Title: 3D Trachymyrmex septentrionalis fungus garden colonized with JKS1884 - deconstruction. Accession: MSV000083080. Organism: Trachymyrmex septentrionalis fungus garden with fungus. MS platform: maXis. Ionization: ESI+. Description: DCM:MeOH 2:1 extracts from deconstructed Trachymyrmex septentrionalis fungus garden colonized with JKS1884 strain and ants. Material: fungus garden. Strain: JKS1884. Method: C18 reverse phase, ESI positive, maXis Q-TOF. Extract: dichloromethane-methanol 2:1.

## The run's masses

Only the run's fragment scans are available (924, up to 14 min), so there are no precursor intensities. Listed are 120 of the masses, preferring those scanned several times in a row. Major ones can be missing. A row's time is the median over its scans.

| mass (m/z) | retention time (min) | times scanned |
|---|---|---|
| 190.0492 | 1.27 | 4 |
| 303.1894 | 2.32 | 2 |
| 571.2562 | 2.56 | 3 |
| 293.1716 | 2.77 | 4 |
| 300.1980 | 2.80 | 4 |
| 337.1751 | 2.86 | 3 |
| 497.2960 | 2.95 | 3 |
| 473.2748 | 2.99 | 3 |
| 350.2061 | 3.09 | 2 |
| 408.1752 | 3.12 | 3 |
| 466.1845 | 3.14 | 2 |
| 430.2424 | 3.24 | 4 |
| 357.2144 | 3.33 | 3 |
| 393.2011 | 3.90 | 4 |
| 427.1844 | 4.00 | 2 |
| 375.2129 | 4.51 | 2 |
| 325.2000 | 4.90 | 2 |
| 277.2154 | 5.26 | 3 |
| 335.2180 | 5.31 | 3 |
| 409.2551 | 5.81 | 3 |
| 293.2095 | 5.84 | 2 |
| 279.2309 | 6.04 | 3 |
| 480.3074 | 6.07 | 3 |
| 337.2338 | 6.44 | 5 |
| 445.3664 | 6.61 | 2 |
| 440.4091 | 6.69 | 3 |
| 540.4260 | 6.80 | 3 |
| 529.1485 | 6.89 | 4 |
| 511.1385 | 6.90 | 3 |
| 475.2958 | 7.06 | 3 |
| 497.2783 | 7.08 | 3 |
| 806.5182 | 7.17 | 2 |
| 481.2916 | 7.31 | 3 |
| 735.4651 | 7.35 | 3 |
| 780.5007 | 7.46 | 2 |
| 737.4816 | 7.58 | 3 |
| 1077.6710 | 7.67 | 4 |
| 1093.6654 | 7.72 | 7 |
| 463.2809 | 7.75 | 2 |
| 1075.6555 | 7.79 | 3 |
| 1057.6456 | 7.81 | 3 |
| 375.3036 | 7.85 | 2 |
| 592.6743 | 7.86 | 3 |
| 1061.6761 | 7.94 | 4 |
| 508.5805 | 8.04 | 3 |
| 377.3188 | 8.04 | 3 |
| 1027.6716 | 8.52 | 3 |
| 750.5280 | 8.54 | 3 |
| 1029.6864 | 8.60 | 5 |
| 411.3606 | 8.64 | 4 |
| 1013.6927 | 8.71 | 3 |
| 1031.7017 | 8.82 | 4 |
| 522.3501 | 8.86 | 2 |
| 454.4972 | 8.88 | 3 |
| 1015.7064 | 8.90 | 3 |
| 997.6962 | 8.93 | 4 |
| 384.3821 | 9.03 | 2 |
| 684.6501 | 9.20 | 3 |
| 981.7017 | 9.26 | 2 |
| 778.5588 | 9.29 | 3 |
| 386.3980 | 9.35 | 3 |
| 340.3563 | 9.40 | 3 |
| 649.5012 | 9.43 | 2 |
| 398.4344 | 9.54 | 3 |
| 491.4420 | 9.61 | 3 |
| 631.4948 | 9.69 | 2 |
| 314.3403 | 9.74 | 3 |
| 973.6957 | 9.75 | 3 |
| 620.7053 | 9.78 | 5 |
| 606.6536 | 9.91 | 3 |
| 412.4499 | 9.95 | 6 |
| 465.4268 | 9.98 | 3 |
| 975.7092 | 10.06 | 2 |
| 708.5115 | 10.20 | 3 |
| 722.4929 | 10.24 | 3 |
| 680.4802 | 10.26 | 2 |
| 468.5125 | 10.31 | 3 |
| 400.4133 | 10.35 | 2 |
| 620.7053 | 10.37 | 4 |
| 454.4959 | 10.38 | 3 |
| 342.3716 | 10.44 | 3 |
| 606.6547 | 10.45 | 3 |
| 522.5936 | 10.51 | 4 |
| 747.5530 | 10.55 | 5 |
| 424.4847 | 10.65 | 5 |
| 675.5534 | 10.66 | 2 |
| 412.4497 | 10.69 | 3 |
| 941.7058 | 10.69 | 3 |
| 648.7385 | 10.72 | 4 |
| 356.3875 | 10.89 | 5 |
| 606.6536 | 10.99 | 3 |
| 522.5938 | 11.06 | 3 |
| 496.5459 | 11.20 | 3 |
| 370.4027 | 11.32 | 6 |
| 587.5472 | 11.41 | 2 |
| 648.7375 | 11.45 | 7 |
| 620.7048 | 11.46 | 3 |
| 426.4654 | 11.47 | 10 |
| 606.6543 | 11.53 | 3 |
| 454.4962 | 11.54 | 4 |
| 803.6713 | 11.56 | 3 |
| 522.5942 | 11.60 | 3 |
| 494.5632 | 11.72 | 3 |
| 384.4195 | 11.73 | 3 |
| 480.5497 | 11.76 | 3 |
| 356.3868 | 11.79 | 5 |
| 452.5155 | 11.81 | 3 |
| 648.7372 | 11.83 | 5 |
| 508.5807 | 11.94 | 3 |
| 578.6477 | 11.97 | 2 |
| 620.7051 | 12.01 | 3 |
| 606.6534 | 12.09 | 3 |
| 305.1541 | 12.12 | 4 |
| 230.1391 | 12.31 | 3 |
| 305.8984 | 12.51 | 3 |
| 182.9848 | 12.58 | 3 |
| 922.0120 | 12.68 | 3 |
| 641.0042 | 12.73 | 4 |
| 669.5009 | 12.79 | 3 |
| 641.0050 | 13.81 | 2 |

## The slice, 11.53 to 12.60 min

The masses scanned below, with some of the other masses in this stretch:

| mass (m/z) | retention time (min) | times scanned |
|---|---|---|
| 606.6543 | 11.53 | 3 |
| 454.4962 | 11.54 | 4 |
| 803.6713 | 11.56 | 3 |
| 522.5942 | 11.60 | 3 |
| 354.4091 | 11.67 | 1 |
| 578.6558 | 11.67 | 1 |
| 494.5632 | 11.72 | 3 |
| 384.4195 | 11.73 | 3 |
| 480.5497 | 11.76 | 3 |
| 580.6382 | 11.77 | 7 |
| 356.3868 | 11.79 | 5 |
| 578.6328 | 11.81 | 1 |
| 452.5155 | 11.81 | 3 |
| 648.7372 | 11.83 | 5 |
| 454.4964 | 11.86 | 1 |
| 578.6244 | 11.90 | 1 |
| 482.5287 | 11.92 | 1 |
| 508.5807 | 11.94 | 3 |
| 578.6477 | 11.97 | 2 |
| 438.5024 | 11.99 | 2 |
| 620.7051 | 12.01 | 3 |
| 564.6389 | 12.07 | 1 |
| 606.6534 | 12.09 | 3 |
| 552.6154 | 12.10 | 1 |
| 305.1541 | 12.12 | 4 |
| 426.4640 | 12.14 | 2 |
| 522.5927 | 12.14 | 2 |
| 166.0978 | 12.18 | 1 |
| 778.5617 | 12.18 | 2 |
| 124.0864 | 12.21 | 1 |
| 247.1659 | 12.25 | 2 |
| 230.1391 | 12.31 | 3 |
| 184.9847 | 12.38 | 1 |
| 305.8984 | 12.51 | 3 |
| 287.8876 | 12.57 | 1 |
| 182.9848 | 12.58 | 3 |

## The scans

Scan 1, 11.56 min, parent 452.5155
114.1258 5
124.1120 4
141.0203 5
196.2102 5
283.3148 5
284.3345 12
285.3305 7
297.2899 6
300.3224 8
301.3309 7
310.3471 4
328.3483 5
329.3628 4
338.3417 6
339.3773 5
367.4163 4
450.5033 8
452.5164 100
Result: Ion formula probably C31H66N+. This scan alone may not settle the call.

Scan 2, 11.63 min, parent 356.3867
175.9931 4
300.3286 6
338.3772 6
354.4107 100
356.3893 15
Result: Ion formula probably C23H50NO+. This scan alone may not settle the call. Some main peaks are unassigned, so the spectrum may be mixed.

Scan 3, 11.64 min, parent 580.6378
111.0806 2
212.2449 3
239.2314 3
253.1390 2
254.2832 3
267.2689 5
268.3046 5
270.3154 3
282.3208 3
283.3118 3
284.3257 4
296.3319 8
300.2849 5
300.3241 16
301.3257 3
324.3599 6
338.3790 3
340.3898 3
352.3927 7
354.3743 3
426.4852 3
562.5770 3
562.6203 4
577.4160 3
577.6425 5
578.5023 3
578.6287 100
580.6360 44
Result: Ion formula probably C39H82NO+. This scan alone may not settle the call.

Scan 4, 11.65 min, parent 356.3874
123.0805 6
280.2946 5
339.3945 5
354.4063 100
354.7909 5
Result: Ion formula probably C23H50NO+. This scan alone may not settle the call. Some main peaks are unassigned, so the spectrum may be mixed.

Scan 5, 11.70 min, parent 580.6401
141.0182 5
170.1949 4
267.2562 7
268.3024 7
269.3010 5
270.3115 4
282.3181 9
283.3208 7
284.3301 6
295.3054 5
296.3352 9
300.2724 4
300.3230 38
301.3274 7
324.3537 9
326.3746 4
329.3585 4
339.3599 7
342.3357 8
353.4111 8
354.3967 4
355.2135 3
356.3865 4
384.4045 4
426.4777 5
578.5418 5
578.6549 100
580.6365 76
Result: Ion formula probably C39H82NO+. This scan alone may not settle the call. Some main peaks are unassigned, so the spectrum may be mixed.

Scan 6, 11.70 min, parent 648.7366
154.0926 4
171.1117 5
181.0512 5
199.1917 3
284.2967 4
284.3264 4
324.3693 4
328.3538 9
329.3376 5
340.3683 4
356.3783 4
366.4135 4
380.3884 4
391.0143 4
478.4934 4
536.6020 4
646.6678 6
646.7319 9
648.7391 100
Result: Ion formula probably C45H94N+. This scan alone may not settle the call.

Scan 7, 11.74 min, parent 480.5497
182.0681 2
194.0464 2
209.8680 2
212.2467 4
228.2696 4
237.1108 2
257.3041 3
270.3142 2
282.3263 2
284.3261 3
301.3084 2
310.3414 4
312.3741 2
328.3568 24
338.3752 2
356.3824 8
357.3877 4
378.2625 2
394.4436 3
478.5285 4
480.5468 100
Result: Ion formula probably C33H70N+. This scan alone may not settle the call.

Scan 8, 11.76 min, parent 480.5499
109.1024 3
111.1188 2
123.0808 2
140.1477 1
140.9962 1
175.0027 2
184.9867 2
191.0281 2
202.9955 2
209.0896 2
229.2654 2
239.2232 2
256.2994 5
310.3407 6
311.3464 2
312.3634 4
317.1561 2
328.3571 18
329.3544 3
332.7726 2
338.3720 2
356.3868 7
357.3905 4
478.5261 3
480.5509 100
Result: Ion formula probably C33H70N+. This scan alone may not settle the call.

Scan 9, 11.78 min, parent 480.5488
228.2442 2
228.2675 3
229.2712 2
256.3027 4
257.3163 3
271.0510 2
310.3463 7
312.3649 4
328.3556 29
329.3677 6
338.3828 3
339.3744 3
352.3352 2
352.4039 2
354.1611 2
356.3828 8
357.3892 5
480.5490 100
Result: Ion formula probably C33H70N+. This scan alone may not settle the call.

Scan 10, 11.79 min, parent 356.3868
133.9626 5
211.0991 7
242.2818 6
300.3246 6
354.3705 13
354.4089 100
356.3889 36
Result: Ion formula probably C23H50NO+. This scan alone may not settle the call. Some main peaks are unassigned, so the spectrum may be mixed.

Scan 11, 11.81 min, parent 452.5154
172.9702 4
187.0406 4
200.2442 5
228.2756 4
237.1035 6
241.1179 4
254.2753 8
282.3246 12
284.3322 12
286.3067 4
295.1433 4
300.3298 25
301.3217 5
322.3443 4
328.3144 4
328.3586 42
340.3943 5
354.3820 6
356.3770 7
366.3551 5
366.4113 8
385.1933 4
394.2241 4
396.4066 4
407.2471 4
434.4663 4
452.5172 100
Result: Ion formula probably C31H66N+. This scan alone may not settle the call.

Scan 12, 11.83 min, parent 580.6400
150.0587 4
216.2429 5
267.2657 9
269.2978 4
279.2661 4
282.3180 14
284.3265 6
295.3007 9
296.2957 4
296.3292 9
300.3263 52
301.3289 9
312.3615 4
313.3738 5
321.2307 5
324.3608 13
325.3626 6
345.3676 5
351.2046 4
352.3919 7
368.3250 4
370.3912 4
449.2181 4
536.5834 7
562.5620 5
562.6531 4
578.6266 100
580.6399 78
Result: Ion formula probably C39H82NO+. This scan alone may not settle the call.

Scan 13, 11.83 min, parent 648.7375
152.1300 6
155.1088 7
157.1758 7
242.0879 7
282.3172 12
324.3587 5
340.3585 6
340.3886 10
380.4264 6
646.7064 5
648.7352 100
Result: Ion formula probably C45H94N+. This scan alone may not settle the call.

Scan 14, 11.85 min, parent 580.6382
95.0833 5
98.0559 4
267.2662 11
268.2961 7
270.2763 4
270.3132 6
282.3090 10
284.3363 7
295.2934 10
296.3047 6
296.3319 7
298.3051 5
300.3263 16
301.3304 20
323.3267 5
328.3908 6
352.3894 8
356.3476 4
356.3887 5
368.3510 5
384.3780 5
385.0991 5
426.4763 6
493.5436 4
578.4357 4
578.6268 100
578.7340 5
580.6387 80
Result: Ion formula probably C39H82NO+. This scan alone may not settle the call.

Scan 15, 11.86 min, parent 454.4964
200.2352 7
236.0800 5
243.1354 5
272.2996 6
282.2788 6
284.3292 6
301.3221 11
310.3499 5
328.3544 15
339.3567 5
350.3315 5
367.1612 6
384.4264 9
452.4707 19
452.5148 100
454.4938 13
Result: Ion formula probably C30H64NO+. This scan alone may not settle the call. Some main peaks are unassigned, so the spectrum may be mixed.

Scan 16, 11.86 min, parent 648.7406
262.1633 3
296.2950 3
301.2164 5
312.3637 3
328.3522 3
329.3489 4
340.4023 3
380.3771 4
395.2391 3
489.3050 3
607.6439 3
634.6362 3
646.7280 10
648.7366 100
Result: Ion formula probably C45H94N+. This scan alone may not settle the call.

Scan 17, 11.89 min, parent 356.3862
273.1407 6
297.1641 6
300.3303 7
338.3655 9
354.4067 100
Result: Ion formula probably C23H50NO+. This scan alone may not settle the call. Some main peaks are unassigned, so the spectrum may be mixed.

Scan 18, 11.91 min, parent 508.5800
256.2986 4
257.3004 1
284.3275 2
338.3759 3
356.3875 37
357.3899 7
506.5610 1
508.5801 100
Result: Ion formula probably C35H74N+. This scan alone may not settle the call.

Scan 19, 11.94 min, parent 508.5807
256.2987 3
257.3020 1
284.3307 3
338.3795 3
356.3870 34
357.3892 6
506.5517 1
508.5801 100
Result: Ion formula probably C35H74N+. This scan alone may not settle the call.

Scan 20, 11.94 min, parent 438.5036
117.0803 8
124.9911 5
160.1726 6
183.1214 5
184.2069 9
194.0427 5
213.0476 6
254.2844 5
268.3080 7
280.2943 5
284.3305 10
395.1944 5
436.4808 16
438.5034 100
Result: Ion formula probably C30H64N+. This scan alone may not settle the call.

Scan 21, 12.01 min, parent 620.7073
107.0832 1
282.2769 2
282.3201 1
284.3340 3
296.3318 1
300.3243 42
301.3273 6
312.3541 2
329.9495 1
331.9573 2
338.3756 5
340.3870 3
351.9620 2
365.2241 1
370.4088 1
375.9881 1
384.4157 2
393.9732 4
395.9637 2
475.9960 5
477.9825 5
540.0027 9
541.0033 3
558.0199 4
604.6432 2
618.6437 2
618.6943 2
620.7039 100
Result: Likely inorganic or metal-containing ion. This scan alone may not settle the call.

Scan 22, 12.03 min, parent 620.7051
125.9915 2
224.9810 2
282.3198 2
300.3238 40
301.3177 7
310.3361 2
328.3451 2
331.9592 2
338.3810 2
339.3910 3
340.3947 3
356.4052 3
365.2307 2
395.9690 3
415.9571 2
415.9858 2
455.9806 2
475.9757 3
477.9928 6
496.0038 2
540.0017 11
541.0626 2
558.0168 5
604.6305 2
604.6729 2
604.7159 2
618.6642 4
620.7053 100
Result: Likely inorganic or metal-containing ion. This scan alone may not settle the call.

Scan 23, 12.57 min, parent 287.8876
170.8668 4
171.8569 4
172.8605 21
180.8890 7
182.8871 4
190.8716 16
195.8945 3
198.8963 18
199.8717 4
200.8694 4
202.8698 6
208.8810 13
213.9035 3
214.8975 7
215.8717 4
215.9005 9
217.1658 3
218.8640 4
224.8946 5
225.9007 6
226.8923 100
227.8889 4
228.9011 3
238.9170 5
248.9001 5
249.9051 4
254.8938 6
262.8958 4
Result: Likely inorganic or metal-containing ion.

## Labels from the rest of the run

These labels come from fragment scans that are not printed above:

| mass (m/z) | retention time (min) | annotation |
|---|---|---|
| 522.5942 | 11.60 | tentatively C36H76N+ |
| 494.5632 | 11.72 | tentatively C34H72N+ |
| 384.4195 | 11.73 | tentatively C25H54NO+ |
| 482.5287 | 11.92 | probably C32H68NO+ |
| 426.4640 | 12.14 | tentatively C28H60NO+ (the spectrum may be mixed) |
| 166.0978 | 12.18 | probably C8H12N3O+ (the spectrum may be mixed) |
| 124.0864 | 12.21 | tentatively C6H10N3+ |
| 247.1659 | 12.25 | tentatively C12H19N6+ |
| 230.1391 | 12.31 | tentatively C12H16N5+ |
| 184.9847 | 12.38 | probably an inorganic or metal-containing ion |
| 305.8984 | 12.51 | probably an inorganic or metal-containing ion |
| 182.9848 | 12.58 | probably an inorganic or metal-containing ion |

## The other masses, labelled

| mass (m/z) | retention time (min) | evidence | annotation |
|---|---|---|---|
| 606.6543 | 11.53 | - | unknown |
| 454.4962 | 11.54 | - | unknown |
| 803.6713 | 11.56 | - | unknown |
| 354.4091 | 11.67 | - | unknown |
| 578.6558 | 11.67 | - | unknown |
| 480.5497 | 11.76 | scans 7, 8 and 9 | tentatively C33H70N+ |
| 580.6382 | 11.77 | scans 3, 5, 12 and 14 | tentatively C39H82NO+ |
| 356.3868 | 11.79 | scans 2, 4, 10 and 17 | tentatively C23H50NO+ (the spectrum may be mixed) |
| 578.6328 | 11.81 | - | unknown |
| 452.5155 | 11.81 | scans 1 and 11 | tentatively C31H66N+ |
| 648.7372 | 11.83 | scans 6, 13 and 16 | tentatively C45H94N+ |
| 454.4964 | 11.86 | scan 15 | tentatively C30H64NO+ (the spectrum may be mixed) |
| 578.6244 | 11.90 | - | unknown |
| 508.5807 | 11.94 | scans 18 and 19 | tentatively C35H74N+ |
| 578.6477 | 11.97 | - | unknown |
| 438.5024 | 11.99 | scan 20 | tentatively C30H64N+ |
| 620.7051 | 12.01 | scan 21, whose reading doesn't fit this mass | unknown |
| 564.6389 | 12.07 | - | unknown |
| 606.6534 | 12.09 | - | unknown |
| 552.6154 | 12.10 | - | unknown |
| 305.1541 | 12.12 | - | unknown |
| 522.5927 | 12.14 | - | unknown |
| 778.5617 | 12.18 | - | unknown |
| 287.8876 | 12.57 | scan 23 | probably an inorganic or metal-containing ion |